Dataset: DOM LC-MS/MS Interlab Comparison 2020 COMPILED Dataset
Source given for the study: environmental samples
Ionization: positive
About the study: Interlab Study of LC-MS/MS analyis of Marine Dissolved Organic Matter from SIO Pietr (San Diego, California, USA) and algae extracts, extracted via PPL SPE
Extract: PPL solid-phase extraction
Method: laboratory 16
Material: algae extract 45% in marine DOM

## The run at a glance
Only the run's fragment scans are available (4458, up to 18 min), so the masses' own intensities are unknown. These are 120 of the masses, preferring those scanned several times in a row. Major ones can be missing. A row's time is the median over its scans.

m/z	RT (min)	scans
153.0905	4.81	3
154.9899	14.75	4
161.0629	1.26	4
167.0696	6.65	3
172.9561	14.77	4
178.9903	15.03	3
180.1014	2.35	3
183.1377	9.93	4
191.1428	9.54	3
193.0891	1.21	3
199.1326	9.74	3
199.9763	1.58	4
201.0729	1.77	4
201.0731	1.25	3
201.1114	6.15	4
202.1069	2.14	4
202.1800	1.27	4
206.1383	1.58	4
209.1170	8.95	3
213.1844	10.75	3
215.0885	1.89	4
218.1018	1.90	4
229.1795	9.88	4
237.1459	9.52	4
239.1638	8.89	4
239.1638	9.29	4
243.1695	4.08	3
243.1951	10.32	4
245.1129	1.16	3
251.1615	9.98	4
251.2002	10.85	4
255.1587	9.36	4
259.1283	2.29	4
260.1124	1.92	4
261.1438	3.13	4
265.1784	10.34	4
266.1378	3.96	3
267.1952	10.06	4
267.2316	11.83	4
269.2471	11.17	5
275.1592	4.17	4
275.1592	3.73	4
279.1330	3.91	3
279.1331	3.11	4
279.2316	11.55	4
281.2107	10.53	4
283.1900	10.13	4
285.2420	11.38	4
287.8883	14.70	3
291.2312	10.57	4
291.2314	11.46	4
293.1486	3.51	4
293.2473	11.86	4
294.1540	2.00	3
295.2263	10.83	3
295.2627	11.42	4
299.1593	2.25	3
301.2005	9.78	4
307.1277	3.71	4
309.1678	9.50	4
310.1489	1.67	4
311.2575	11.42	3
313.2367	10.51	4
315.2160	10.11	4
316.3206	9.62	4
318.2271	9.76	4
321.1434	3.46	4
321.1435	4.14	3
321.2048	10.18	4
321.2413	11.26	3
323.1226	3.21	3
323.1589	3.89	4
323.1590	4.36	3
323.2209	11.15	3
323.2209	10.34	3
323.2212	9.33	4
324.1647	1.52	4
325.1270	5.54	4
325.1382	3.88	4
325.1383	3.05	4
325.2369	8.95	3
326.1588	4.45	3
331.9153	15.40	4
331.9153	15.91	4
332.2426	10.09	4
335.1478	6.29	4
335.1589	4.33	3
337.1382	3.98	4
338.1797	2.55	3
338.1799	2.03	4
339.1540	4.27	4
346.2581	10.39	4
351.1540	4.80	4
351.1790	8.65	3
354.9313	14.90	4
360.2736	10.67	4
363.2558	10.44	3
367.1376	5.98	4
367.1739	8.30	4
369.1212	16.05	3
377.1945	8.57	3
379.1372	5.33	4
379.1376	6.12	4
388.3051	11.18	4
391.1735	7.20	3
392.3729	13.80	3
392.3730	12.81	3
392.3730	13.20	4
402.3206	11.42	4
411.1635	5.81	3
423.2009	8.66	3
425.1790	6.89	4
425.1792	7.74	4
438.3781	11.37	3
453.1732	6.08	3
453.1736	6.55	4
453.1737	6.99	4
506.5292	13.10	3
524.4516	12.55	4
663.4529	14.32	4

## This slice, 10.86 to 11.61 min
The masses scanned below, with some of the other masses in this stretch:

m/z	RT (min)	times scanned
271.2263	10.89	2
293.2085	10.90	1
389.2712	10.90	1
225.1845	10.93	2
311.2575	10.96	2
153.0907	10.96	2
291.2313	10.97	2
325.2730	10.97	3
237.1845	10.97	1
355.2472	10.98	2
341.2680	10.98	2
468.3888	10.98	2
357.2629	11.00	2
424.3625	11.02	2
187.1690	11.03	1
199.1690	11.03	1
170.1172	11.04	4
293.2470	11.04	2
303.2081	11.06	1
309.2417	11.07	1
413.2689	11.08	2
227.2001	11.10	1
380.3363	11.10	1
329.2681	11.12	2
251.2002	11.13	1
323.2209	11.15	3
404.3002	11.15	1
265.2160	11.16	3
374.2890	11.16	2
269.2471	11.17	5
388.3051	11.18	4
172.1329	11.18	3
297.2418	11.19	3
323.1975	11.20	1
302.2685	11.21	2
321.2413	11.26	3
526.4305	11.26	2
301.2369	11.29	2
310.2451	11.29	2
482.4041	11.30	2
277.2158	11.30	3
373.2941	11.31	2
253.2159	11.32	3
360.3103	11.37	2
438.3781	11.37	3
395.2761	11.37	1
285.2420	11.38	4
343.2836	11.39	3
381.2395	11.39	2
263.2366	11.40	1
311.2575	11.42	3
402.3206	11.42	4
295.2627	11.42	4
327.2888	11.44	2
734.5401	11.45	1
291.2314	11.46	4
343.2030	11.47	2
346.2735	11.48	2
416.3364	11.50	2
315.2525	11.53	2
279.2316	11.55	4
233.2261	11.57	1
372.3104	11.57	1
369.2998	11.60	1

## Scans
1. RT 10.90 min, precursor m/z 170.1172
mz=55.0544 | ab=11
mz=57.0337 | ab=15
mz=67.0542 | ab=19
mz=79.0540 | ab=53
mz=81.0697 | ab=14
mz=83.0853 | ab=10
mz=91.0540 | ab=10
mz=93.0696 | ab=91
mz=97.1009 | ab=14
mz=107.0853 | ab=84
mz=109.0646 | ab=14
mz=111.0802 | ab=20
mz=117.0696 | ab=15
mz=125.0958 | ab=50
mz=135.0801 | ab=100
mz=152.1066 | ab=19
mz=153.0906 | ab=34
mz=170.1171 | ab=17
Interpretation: The ion is C9H16NO2+. Estimated probability 1.00.
Peak formulas, by exact mass: 55.0544 C4H7+ | 57.0337 C3H5O+ | 67.0542 C5H7+ | 79.0540 C6H7+ (C3H9NO2 lost) | 81.0697 C6H9+ (C3H7NO2 lost) | 83.0853 C6H11+ (C3H5NO2 lost) | 91.0540 C7H7+ | 93.0696 C7H9+ (C2H7NO2 lost) | 97.1009 C7H13+ (C2H3NO2 lost) | 107.0853 C8H11+ (CH5NO2 lost) | 109.0646 C7H9O+ (C2H7NO lost) | 111.0802 C7H11O+ (C2H5NO lost) | 117.0696 C9H9+ (2 H2O + NH3 lost) | 125.0958 C8H13O+ (CH3NO lost) | 135.0801 C9H11O+ (H2O + NH3 lost) | 152.1066 C9H14NO+ (H2O lost) | 153.0906 C9H13O2+ (NH3 lost) | 170.1171 C9H16NO2+ (precursor)

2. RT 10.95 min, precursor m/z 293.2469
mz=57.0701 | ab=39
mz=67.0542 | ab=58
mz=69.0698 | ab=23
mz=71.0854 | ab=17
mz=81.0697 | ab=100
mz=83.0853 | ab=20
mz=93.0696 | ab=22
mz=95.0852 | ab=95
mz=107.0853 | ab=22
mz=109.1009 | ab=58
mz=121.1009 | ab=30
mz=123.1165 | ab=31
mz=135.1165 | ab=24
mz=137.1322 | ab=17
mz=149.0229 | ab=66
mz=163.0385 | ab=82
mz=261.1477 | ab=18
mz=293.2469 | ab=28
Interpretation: The ion is C19H33O2+. Estimated probability 1.00.
Peak formulas, by exact mass: 57.0701 C4H9+ | 67.0542 C5H7+ | 69.0698 C5H9+ | 71.0854 C5H11+ | 81.0697 C6H9+ | 83.0853 C6H11+ | 93.0696 C7H9+ | 95.0852 C7H11+ | 107.0853 C8H11+ | 109.1009 C8H13+ | 121.1009 C9H13+ | 123.1165 C9H15+ | 135.1165 C10H15+ | 137.1322 C10H17+ | 293.2469 C19H33O2+ (precursor)

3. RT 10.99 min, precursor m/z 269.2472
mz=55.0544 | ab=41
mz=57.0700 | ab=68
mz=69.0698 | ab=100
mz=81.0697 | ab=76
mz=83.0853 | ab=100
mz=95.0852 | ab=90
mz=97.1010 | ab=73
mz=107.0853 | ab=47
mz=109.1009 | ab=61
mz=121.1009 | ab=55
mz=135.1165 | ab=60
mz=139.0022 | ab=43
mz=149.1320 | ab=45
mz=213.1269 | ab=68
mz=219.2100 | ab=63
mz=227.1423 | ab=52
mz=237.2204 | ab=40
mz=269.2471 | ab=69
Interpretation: The ion is C17H33O2+. Estimated probability 1.00.
Chance of each structure for C17H34O3 [M+H-H2O]+: 0.07 methyl 7-hydroxyhexadecanoate, CCCCCCCCCC(O)CCCCCC(=O)OC | 0.07 methyl 10-hydroxyhexadecanoate, CCCCCCC(O)CCCCCCCCC(=O)OC | 0.06 methyl 8-hydroxyhexadecanoate, CCCCCCCCC(O)CCCCCCC(=O)OC | 0.05 methyl 6-hydroxyhexadecanoate, CCCCCCCCCCC(O)CCCCC(=O)OC | 0.03 methyl 9-hydroxyhexadecanoate, CCCCCCCC(O)CCCCCCCC(=O)OC | 0.72 not listed
Peak formulas, by exact mass: 55.0544 C4H7+ | 57.0700 C4H9+ | 69.0698 C5H9+ | 81.0697 C6H9+ | 83.0853 C6H11+ | 95.0852 C7H11+ | 97.1010 C7H13+ | 107.0853 C8H11+ | 109.1009 C8H13+ | 121.1009 C9H13+ | 135.1165 C10H15+ | 219.2100 C16H27+ | 237.2204 C16H29O+ (CH4O lost) | 269.2471 C17H33O2+ (precursor)

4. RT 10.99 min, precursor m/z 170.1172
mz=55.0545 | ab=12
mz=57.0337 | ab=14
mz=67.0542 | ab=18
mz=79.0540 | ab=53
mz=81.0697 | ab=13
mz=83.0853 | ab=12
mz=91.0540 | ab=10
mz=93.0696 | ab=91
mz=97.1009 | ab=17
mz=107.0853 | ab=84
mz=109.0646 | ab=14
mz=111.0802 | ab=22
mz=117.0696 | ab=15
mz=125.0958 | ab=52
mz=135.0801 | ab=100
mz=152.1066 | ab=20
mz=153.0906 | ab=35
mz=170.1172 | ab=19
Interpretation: The ion is C9H16NO2+. Estimated probability 1.00.
Peak formulas, by exact mass: 55.0545 C4H7+ | 57.0337 C3H5O+ | 67.0542 C5H7+ | 79.0540 C6H7+ (C3H9NO2 lost) | 81.0697 C6H9+ (C3H7NO2 lost) | 83.0853 C6H11+ (C3H5NO2 lost) | 91.0540 C7H7+ | 93.0696 C7H9+ (C2H7NO2 lost) | 97.1009 C7H13+ (C2H3NO2 lost) | 107.0853 C8H11+ (CH5NO2 lost) | 109.0646 C7H9O+ (C2H7NO lost) | 111.0802 C7H11O+ (C2H5NO lost) | 117.0696 C9H9+ (2 H2O + NH3 lost) | 125.0958 C8H13O+ (CH3NO lost) | 135.0801 C9H11O+ (H2O + NH3 lost) | 152.1066 C9H14NO+ (H2O lost) | 153.0906 C9H13O2+ (NH3 lost) | 170.1172 C9H16NO2+ (precursor)

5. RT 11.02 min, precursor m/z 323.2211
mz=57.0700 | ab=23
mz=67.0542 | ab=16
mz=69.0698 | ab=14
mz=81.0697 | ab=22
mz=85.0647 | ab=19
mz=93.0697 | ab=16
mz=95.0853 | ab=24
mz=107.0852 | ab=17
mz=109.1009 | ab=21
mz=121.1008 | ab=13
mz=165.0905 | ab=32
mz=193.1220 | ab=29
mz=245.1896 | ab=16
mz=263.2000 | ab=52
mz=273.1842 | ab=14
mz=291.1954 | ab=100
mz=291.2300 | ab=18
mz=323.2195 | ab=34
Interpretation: The ion is C19H31O4+. Estimated probability 1.00.
Peak formulas, by exact mass: 57.0700 C4H9+ | 67.0542 C5H7+ | 69.0698 C5H9+ | 81.0697 C6H9+ | 85.0647 C5H9O+ | 93.0697 C7H9+ | 95.0853 C7H11+ | 107.0852 C8H11+ | 109.1009 C8H13+ | 121.1008 C9H13+ | 165.0905 C10H13O2+ | 193.1220 C12H17O2+ | 245.1896 C17H25O+ (C2H6O3 lost) | 263.2000 C17H27O2+ (C2H4O2 lost) | 273.1842 C18H25O2+ | 291.1954 C18H27O3+ (CH4O lost) | 323.2195 C19H31O4+ (precursor)

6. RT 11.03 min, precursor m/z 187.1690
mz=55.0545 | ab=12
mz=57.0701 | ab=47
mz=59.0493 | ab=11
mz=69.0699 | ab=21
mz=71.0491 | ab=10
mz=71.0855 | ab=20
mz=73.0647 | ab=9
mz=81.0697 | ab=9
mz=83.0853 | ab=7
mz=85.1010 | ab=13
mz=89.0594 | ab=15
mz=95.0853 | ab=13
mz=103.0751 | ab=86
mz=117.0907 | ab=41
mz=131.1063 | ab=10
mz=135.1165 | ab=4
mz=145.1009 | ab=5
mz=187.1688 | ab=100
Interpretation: Ion C11H23O2+, likely [M+H]+ of C11H22O2; structure open. Estimated probability 0.98.
Chance of each structure for C11H22O2 [M+H]+: 0.16 Methyl decanoate, CCCCCCCCCC(=O)OC | 0.10 Undecanoic acid, CCCCCCCCCCC(=O)O | 0.74 not listed
Peak formulas, by exact mass: 55.0545 C4H7+ | 57.0701 C4H9+ | 59.0493 C3H7O+ | 69.0699 C5H9+ | 71.0491 C4H7O+ | 71.0855 C5H11+ | 73.0647 C4H9O+ | 81.0697 C6H9+ | 83.0853 C6H11+ | 85.1010 C6H13+ | 95.0853 C7H11+ | 103.0751 C5H11O2+ (C6H12 lost) | 117.0907 C6H13O2+ (C5H10 lost) | 131.1063 C7H15O2+ (C4H8 lost) | 135.1165 C10H15+ | 187.1688 C11H23O2+ (precursor)

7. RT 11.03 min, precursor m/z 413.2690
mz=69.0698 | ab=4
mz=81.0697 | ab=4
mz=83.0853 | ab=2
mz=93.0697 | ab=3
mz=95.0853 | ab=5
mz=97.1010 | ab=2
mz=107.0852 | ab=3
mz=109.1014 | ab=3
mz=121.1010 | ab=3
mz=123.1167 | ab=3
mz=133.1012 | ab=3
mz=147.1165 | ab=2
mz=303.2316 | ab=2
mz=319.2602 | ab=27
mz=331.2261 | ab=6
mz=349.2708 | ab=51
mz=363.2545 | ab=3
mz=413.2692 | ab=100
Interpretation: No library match. No formula scored well. Small ions: 133.1012 C10H13+, 123.1167 C9H15+, 109.1014 C8H13+, 107.0852 C8H11+, 95.0853 C7H11+, 93.0697 C7H9+, 81.0697 C6H9+, 69.0698 C5H9+.

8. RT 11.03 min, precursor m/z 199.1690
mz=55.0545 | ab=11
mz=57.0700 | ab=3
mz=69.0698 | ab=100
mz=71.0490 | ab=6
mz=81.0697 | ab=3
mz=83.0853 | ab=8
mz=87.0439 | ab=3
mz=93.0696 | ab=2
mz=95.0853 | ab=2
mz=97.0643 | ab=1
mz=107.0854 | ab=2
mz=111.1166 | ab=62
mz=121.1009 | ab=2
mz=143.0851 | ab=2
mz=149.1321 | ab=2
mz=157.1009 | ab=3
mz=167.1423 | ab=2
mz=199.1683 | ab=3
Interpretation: The ion is C12H23O2+. Estimated probability 1.00.
Peak formulas, by exact mass: 55.0545 C4H7+ | 69.0698 C5H9+ | 71.0490 C4H7O+ | 83.0853 C6H11+ | 111.1166 C8H15+ (C4H8O2 lost) | 199.1683 C12H23O2+ (precursor)

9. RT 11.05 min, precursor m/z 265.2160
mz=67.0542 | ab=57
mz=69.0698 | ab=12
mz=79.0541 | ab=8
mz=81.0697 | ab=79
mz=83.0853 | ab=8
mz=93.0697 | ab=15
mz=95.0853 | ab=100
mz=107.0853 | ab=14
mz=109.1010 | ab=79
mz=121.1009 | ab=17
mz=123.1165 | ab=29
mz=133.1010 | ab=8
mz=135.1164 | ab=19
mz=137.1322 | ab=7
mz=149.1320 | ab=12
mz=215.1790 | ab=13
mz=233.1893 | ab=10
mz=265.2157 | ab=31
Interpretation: The ion is C17H29O2+. Estimated probability 1.00.
Peak formulas, by exact mass: 67.0542 C5H7+ | 69.0698 C5H9+ | 79.0541 C6H7+ | 81.0697 C6H9+ | 83.0853 C6H11+ | 93.0697 C7H9+ | 95.0853 C7H11+ | 107.0853 C8H11+ | 109.1010 C8H13+ | 121.1009 C9H13+ | 123.1165 C9H15+ | 133.1010 C10H13+ | 135.1164 C10H15+ | 137.1322 C10H17+ | 149.1320 C11H17+ | 215.1790 C16H23+ | 233.1893 C16H25O+ (CH4O lost) | 265.2157 C17H29O2+ (precursor)

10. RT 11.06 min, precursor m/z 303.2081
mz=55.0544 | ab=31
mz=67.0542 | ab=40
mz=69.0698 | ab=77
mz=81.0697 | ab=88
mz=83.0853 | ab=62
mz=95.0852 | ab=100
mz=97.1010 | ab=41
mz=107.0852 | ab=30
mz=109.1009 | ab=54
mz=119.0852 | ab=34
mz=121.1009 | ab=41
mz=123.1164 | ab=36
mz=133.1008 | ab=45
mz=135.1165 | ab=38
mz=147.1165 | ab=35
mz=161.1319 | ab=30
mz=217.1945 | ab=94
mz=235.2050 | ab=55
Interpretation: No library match. Formula candidates: C16H32O3P+, score 0.53. Top candidate: [M+H]+ of C16H31O3P. Under C16H32O3P+: fragment formulas: 217.1945 C16H25+, 161.1319 C12H17+, 147.1165 C11H15+, 135.1165 C10H15+, 133.1008 C10H13+, 123.1164 C9H15+, 121.1009 C9H13+, 119.0852 C9H11+, 109.1009 C8H13+, 107.0852 C8H11+, 97.1010 C7H13+, 95.0852 C7H11+, 83.0853 C6H11+, 81.0697 C6H9+, 69.0698 C5H9+, 67.0542 C5H7+, 55.0544 C4H7+.

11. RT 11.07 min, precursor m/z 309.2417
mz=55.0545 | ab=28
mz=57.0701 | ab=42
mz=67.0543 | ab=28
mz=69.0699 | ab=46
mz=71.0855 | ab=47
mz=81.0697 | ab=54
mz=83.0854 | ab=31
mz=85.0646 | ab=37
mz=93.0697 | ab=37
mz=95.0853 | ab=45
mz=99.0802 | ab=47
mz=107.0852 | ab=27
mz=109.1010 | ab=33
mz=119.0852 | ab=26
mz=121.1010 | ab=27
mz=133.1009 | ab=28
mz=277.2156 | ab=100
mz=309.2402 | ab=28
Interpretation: The ion is C19H33O3+. Estimated probability 1.00.
Peak formulas, by exact mass: 55.0545 C4H7+ | 57.0701 C4H9+ | 67.0543 C5H7+ | 69.0699 C5H9+ | 71.0855 C5H11+ | 81.0697 C6H9+ | 83.0854 C6H11+ | 85.0646 C5H9O+ | 93.0697 C7H9+ | 95.0853 C7H11+ | 99.0802 C6H11O+ | 107.0852 C8H11+ | 109.1010 C8H13+ | 119.0852 C9H11+ | 121.1010 C9H13+ | 133.1009 C10H13+ | 277.2156 C18H29O2+ (CH4O lost) | 309.2402 C19H33O3+ (precursor)

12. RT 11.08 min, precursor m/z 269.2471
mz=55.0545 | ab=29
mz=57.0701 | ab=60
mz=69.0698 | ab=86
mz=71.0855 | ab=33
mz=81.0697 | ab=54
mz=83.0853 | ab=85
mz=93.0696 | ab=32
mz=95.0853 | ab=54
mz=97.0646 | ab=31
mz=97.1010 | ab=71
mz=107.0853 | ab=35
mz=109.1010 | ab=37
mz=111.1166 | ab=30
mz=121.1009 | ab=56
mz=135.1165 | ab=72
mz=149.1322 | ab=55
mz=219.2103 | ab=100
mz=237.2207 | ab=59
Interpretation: The ion is C17H33O2+. Estimated probability 1.00.
Chance of each structure for C17H34O3 [M+H-H2O]+: 0.07 methyl 7-hydroxyhexadecanoate, CCCCCCCCCC(O)CCCCCC(=O)OC | 0.07 methyl 10-hydroxyhexadecanoate, CCCCCCC(O)CCCCCCCCC(=O)OC | 0.06 methyl 8-hydroxyhexadecanoate, CCCCCCCCC(O)CCCCCCC(=O)OC | 0.05 methyl 6-hydroxyhexadecanoate, CCCCCCCCCCC(O)CCCCC(=O)OC | 0.03 methyl 9-hydroxyhexadecanoate, CCCCCCCC(O)CCCCCCCC(=O)OC | 0.72 not listed
Peak formulas, by exact mass: 55.0545 C4H7+ | 57.0701 C4H9+ | 69.0698 C5H9+ | 71.0855 C5H11+ | 81.0697 C6H9+ | 83.0853 C6H11+ | 93.0696 C7H9+ | 95.0853 C7H11+ | 97.0646 C6H9O+ | 97.1010 C7H13+ | 107.0853 C8H11+ | 109.1010 C8H13+ | 111.1166 C8H15+ | 121.1009 C9H13+ | 135.1165 C10H15+ | 219.2103 C16H27+ | 237.2207 C16H29O+ (CH4O lost)

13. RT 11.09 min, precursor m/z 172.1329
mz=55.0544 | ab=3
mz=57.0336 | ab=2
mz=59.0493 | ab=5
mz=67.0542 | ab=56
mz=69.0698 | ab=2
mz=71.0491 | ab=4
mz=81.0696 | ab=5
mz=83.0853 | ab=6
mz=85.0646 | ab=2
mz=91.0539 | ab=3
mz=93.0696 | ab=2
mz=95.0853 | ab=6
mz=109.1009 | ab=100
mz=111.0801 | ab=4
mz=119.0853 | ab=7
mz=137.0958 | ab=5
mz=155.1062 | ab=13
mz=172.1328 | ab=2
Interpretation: The ion is C9H18NO2+. Possibly formed in the source. Estimated probability 1.00.
Peak formulas, by exact mass: 59.0493 C3H7O+ | 67.0542 C5H7+ | 81.0696 C6H9+ (C3H9NO2 lost) | 83.0853 C6H11+ (C3H7NO2 lost) | 95.0853 C7H11+ (C2H7NO2 lost) | 109.1009 C8H13+ (CH5NO2 lost) | 119.0853 C9H11+ (2 H2O + NH3 lost) | 137.0958 C9H13O+ (H2O + NH3 lost) | 155.1062 C9H15O2+ (NH3 lost) | 172.1328 C9H18NO2+ (precursor)

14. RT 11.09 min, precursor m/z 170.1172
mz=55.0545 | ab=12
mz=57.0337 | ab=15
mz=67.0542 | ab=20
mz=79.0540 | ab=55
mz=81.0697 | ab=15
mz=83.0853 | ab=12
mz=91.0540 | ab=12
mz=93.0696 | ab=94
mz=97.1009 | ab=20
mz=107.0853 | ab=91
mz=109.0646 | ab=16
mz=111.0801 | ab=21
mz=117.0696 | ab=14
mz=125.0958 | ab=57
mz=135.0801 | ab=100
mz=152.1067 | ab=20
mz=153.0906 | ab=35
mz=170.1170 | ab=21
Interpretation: The ion is C9H16NO2+. Estimated probability 1.00.
Peak formulas, by exact mass: 55.0545 C4H7+ | 57.0337 C3H5O+ | 67.0542 C5H7+ | 79.0540 C6H7+ (C3H9NO2 lost) | 81.0697 C6H9+ (C3H7NO2 lost) | 83.0853 C6H11+ (C3H5NO2 lost) | 91.0540 C7H7+ | 93.0696 C7H9+ (C2H7NO2 lost) | 97.1009 C7H13+ (C2H3NO2 lost) | 107.0853 C8H11+ (CH5NO2 lost) | 109.0646 C7H9O+ (C2H7NO lost) | 111.0801 C7H11O+ (C2H5NO lost) | 117.0696 C9H9+ (2 H2O + NH3 lost) | 125.0958 C8H13O+ (CH3NO lost) | 135.0801 C9H11O+ (H2O + NH3 lost) | 152.1067 C9H14NO+ (H2O lost) | 153.0906 C9H13O2+ (NH3 lost) | 170.1170 C9H16NO2+ (precursor)

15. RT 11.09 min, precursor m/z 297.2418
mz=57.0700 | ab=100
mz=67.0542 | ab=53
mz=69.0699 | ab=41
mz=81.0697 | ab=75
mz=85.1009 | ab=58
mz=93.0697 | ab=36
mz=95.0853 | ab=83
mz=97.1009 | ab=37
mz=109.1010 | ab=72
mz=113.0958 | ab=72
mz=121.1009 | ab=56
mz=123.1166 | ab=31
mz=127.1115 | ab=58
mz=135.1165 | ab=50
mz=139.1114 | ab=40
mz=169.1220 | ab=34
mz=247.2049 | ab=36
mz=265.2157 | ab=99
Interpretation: The ion is C18H33O3+. Estimated probability 1.00.
Peak formulas, by exact mass: 57.0700 C4H9+ | 67.0542 C5H7+ | 69.0699 C5H9+ | 81.0697 C6H9+ | 85.1009 C6H13+ | 93.0697 C7H9+ | 95.0853 C7H11+ | 97.1009 C7H13+ | 109.1010 C8H13+ | 113.0958 C7H13O+ | 121.1009 C9H13+ | 123.1166 C9H15+ | 127.1115 C8H15O+ | 135.1165 C10H15+ | 139.1114 C9H15O+ | 169.1220 C10H17O2+ | 247.2049 C17H27O+ | 265.2157 C17H29O2+ (CH4O lost)

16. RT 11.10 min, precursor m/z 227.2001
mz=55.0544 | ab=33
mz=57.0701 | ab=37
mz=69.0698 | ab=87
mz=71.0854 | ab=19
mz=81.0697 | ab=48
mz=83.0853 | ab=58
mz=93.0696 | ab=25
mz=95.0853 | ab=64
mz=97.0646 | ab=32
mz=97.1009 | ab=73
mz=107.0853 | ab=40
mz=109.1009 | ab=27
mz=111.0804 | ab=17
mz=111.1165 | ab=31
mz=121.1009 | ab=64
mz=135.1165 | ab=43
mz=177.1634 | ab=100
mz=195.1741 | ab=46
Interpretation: The ion is C14H27O2+. Estimated probability 1.00. Class: Fatty Acyls.
Peak formulas, by exact mass: 55.0544 C4H7+ | 57.0701 C4H9+ | 69.0698 C5H9+ | 71.0854 C5H11+ | 81.0697 C6H9+ | 83.0853 C6H11+ | 93.0696 C7H9+ | 95.0853 C7H11+ | 97.0646 C6H9O+ | 97.1009 C7H13+ | 107.0853 C8H11+ | 109.1009 C8H13+ | 111.0804 C7H11O+ | 111.1165 C8H15+ | 121.1009 C9H13+ | 177.1634 C13H21+ | 195.1741 C13H23O+ (CH4O lost)

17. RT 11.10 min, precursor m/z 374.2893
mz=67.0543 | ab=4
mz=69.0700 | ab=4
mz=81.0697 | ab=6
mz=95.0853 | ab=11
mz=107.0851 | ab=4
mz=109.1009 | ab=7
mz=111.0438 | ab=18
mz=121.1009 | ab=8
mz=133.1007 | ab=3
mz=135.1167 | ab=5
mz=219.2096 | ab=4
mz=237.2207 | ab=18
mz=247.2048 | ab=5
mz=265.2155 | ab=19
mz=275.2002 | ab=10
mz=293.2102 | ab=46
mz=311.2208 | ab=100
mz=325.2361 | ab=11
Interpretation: The ion is C20H40NO5+. Estimated probability 1.00.
Peak formulas, by exact mass: 69.0700 C5H9+ | 81.0697 C6H9+ | 95.0853 C7H11+ | 109.1009 C8H13+ | 111.0438 C6H7O2+ | 121.1009 C9H13+ | 135.1167 C10H15+ | 237.2207 C16H29O+ | 247.2048 C17H27O+ | 265.2155 C17H29O2+ | 275.2002 C18H27O2+ | 293.2102 C18H29O3+ | 311.2208 C18H31O4+ | 325.2361 C19H33O4+

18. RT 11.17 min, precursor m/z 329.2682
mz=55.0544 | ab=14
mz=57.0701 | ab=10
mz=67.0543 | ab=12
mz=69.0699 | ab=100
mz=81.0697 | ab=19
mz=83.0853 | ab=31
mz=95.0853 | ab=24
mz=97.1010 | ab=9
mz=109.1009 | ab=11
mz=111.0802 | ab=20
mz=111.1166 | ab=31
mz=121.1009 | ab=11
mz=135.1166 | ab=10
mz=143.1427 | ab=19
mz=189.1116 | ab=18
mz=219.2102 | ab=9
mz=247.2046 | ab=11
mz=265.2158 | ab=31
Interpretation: [M+H]+ of MG 16:1, C19H36O4. Estimated probability 0.90.
Peak formulas, by exact mass: 55.0544 C4H7+ | 57.0701 C4H9+ | 67.0543 C5H7+ | 69.0699 C5H9+ | 81.0697 C6H9+ | 83.0853 C6H11+ | 95.0853 C7H11+ | 97.1010 C7H13+ | 109.1009 C8H13+ | 111.0802 C7H11O+ | 111.1166 C8H15+ | 121.1009 C9H13+ | 135.1166 C10H15+ | 143.1427 C9H19O+ | 189.1116 C9H17O4+ | 219.2102 C16H27+ | 247.2046 C17H27O+ | 265.2158 C17H29O2+

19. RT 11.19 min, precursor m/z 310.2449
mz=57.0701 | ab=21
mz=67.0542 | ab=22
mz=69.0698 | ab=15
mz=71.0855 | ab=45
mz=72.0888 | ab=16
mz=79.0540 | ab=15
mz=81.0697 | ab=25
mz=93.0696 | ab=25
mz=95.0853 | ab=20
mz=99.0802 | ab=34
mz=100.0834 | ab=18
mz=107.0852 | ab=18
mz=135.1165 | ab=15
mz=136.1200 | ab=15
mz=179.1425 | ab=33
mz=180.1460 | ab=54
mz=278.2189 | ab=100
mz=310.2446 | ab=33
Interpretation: Best ion formula, uncertain: C19H33O3+. What was isolated is the M+1 isotope of that ion. Estimated probability 0.86.

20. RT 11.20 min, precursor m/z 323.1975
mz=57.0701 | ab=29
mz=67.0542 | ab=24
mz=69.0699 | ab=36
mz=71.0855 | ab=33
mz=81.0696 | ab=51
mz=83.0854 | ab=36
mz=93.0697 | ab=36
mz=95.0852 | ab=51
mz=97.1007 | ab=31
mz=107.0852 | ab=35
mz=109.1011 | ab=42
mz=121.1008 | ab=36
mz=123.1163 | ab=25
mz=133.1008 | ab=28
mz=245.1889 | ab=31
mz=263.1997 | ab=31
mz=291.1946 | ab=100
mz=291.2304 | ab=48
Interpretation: The ion is C17H32KO3+. This ion alone may not settle the call. Estimated probability 0.91.
Peak formulas, by exact mass: 57.0701 C4H9+ | 67.0542 C5H7+ | 69.0699 C5H9+ | 71.0855 C5H11+ | 81.0696 C6H9+ | 83.0854 C6H11+ | 93.0697 C7H9+ | 95.0852 C7H11+ | 97.1007 C7H13+ | 107.0852 C8H11+ | 109.1011 C8H13+ | 121.1008 C9H13+ | 123.1163 C9H15+ | 133.1008 C10H13+

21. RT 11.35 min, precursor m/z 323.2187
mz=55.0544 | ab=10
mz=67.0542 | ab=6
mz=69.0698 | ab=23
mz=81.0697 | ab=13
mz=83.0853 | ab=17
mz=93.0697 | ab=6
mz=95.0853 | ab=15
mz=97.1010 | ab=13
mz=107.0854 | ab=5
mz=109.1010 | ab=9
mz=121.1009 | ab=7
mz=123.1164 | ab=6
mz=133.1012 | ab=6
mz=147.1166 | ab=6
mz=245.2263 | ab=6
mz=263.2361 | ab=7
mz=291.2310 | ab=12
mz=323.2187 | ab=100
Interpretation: Ion C17H32NaO4+, likely [M+Na]+ of C17H32O4; structure open. Estimated probability 0.96.
Peak formulas, by exact mass: 55.0544 C4H7+ | 67.0542 C5H7+ | 69.0698 C5H9+ | 81.0697 C6H9+ | 83.0853 C6H11+ | 93.0697 C7H9+ | 95.0853 C7H11+ | 97.1010 C7H13+ | 107.0854 C8H11+ | 109.1010 C8H13+ | 121.1009 C9H13+ | 123.1164 C9H15+ | 133.1012 C10H13+ | 147.1166 C11H15+ | 323.2187 C17H32NaO4+ (precursor)

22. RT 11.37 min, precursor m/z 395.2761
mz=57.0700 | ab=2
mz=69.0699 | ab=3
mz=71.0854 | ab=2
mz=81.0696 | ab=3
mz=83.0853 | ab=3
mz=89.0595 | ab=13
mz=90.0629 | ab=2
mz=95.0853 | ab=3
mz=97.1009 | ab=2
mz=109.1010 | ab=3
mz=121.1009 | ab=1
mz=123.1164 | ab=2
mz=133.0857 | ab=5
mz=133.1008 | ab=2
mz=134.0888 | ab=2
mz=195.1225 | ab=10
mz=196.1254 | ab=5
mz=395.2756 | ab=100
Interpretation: Tentatively the lipid MG 18:1;O (C21H40O5, [M+Na]+). Estimated probability 0.53.
Peak formulas, by exact mass: 57.0700 C4H9+ | 69.0699 C5H9+ | 71.0854 C5H11+ | 81.0696 C6H9+ | 83.0853 C6H11+ | 95.0853 C7H11+ | 97.1009 C7H13+ | 109.1010 C8H13+ | 121.1009 C9H13+ | 123.1164 C9H15+ | 133.1008 C10H13+ | 195.1225 C8H19O5+ | 395.2756 C21H40NaO5+ (precursor)

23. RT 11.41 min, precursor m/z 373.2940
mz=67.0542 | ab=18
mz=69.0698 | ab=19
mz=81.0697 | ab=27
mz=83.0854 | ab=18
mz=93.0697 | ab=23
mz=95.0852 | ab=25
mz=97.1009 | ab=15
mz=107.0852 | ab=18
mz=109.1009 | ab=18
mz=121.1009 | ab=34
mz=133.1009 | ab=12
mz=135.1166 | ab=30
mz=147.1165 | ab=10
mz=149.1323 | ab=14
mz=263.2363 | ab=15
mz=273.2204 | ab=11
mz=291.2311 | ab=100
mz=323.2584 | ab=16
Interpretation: Appears at about the same time as scan 22, and together they fit one molecule, C21H40O5, as [M+Na]+ there and [M+H]+ here. The ion is then C21H41O5+.
Peak formulas, by exact mass: 67.0542 C5H7+ | 69.0698 C5H9+ | 81.0697 C6H9+ | 83.0854 C6H11+ | 93.0697 C7H9+ | 95.0852 C7H11+ | 97.1009 C7H13+ | 107.0852 C8H11+ | 109.1009 C8H13+ | 121.1009 C9H13+ | 133.1009 C10H13+ | 135.1166 C10H15+ | 147.1165 C11H15+ | 149.1323 C11H17+ | 263.2363 C18H31O+ | 273.2204 C19H29O+ | 291.2311 C19H31O2+ | 323.2584 C20H35O3+

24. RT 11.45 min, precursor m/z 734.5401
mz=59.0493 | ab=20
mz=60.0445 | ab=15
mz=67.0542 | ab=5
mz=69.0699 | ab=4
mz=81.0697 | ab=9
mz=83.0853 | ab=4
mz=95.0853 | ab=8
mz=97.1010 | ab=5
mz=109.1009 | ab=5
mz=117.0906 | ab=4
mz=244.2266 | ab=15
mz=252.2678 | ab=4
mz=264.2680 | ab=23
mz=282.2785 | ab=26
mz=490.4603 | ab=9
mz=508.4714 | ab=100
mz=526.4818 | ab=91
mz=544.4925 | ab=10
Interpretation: Level 4: C39H75NO11 | [M+H]+.
Peak formulas, by exact mass: 59.0493 C3H7O+ | 60.0445 C2H6NO+ | 67.0542 C5H7+ | 69.0699 C5H9+ | 81.0697 C6H9+ | 95.0853 C7H11+ | 97.1010 C7H13+ | 109.1009 C8H13+ | 117.0906 C6H13O2+ | 244.2266 C14H30NO2+ | 264.2680 C18H34N+ | 282.2785 C18H36NO+ | 490.4603 C32H60NO2+ | 508.4714 C32H62NO3+ | 526.4818 C32H64NO4+ | 544.4925 C32H66NO5+

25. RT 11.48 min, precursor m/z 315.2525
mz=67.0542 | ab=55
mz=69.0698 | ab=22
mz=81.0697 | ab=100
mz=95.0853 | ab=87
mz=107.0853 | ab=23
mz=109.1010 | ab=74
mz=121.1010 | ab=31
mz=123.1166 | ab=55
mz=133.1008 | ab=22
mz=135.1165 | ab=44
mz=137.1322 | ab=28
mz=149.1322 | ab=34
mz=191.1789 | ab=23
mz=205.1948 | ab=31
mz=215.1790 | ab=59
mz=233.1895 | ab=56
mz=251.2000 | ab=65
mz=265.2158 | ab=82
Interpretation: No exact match. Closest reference: FA 18:1 ([M+H]+ 283.2632), shifted by +31.9898 (+O2). That gives C18H34O4 ([M+H]+). The link is tentative.
Peak formulas, by exact mass: 67.0542 C5H7+ | 69.0698 C5H9+ | 81.0697 C6H9+ | 95.0853 C7H11+ | 107.0853 C8H11+ | 109.1010 C8H13+ | 121.1010 C9H13+ | 123.1166 C9H15+ | 133.1008 C10H13+ | 135.1165 C10H15+ | 137.1322 C10H17+ | 149.1322 C11H17+ | 251.2000 C16H27O2+ | 265.2158 C17H29O2+

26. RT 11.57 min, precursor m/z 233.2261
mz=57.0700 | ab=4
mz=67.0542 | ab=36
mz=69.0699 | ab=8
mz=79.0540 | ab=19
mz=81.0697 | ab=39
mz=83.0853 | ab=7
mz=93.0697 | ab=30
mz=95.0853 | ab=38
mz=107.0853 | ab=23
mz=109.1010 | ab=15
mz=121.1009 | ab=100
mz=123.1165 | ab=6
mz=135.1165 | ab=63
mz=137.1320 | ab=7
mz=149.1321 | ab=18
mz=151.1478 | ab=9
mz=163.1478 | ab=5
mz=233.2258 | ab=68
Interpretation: The ion is C17H29+. Estimated probability 1.00.
Peak formulas, by exact mass: 57.0700 C4H9+ | 67.0542 C5H7+ | 69.0699 C5H9+ | 79.0540 C6H7+ | 81.0697 C6H9+ | 83.0853 C6H11+ | 93.0697 C7H9+ | 95.0853 C7H11+ | 107.0853 C8H11+ | 109.1010 C8H13+ | 121.1009 C9H13+ | 123.1165 C9H15+ | 135.1165 C10H15+ (C7H14 lost) | 137.1320 C10H17+ (C7H12 lost) | 149.1321 C11H17+ (C6H12 lost) | 151.1478 C11H19+ (C6H10 lost) | 163.1478 C12H19+ (C5H10 lost) | 233.2258 C17H29+ (precursor)

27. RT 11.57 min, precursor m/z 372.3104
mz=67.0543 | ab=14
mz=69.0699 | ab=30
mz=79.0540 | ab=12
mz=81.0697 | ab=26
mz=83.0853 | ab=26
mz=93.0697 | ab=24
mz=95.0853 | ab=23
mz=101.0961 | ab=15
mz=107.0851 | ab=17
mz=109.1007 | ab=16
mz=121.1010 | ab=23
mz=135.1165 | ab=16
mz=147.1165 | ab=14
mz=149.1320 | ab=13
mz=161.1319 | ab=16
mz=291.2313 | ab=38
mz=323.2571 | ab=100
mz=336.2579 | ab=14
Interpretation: Best ion formula, uncertain: C21H42NO4+. Estimated probability 0.79.
Peak formulas, by exact mass: 67.0543 C5H7+ | 69.0699 C5H9+ | 79.0540 C6H7+ | 81.0697 C6H9+ | 83.0853 C6H11+ | 93.0697 C7H9+ | 95.0853 C7H11+ | 101.0961 C6H13O+ | 107.0851 C8H11+ | 109.1007 C8H13+ | 121.1010 C9H13+ | 135.1165 C10H15+ | 147.1165 C11H15+ | 149.1320 C11H17+ | 161.1319 C12H17+ | 291.2313 C19H31O2+ | 323.2571 C20H35O3+

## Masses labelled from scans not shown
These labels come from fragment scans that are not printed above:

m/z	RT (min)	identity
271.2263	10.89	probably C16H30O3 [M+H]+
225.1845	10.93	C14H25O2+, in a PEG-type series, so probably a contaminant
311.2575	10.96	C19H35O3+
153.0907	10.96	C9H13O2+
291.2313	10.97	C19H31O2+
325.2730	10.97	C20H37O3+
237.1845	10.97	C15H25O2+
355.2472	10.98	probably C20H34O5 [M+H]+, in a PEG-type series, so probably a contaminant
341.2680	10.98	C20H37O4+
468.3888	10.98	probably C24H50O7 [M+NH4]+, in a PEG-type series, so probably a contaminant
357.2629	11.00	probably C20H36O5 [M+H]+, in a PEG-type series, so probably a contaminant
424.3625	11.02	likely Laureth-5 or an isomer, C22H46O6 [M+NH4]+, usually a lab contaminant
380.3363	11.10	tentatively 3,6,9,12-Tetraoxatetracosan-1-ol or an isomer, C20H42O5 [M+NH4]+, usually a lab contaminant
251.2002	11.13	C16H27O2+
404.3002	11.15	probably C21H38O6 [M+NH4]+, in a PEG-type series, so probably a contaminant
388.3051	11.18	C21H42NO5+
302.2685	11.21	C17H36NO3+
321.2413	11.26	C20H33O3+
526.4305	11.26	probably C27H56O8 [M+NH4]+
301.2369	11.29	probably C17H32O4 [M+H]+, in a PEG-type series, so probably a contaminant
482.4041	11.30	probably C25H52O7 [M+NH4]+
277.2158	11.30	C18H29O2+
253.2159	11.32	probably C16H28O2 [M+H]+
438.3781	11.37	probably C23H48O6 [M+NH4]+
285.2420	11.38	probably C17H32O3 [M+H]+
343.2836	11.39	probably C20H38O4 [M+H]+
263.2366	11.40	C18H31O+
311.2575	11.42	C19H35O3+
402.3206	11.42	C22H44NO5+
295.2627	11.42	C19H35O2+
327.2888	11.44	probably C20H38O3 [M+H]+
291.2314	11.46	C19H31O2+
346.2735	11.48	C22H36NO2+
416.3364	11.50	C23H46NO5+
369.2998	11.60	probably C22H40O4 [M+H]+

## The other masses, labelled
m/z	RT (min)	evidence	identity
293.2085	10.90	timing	probably [M+Na]+ of the molecule that gives 271.2263 (C16H30O3)
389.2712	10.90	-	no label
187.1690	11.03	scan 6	probably C11H22O2 [M+H]+
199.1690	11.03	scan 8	C12H23O2+
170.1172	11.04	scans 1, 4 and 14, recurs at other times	C9H16NO2+ (perhaps background, or a peak's tail)
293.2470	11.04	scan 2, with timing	probably [M+H-2H2O]+ of the molecule that gives 329.2681 (MG 16:1)
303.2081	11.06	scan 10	no label
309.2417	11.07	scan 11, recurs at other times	C19H33O3+ (perhaps background, or a peak's tail)
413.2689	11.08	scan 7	no label
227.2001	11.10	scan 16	C14H27O2+
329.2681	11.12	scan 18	MG 16:1, C19H36O4 [M+H]+
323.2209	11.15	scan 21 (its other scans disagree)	probably C17H32O4 [M+Na]+
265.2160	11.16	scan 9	C17H29O2+
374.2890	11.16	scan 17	C20H40NO5+
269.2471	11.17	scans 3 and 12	C17H33O2+
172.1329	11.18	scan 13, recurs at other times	C9H18NO2+ (perhaps background, or a peak's tail)
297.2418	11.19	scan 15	C18H33O3+
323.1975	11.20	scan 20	probably C17H32KO3+
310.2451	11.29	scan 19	perhaps an isotope peak of C19H33O3+
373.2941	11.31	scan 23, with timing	probably [M+H]+ of the molecule that gives 395.2761 (tentatively MG 18:1;O)
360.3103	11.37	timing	probably [M+NH4]+ of the molecule that gives 343.2836 (C20H38O4)
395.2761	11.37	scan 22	tentatively MG 18:1;O, C21H40O5 [M+Na]+
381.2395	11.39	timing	probably [M+K]+ of the molecule that gives 343.2836 (C20H38O4)
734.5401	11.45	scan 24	probably C39H75NO11 [M+H]+
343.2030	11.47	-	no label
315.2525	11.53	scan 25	probably C18H34O4 [M+H]+
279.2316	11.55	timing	probably [M+H-2H2O]+ of the molecule that gives 315.2525 (C18H34O4)
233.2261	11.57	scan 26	C17H29+
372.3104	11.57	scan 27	tentatively C21H42NO4+

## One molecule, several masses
- At 10.89 min, 2 masses probably come from one molecule, C16H30O3: 271.2263 [M+H]+ and 293.2085 [M+Na]+.
- At 11.12 min, 2 masses probably come from one molecule, MG 16:1 (C19H36O4): 329.2681 [M+H]+ and 293.2470 [M+H-2H2O]+.
- At 11.37 min, 2 masses probably come from one molecule, tentatively MG 18:1;O (C21H40O5): 395.2761 [M+Na]+ and 373.2941 [M+H]+.
- At 11.39 min, 3 masses probably come from one molecule, C20H38O4: 343.2836 [M+H]+, 360.3103 [M+NH4]+ and 381.2395 [M+K]+.
- At 11.53 min, 2 masses probably come from one molecule, C18H34O4: 315.2525 [M+H]+ and 279.2316 [M+H-2H2O]+.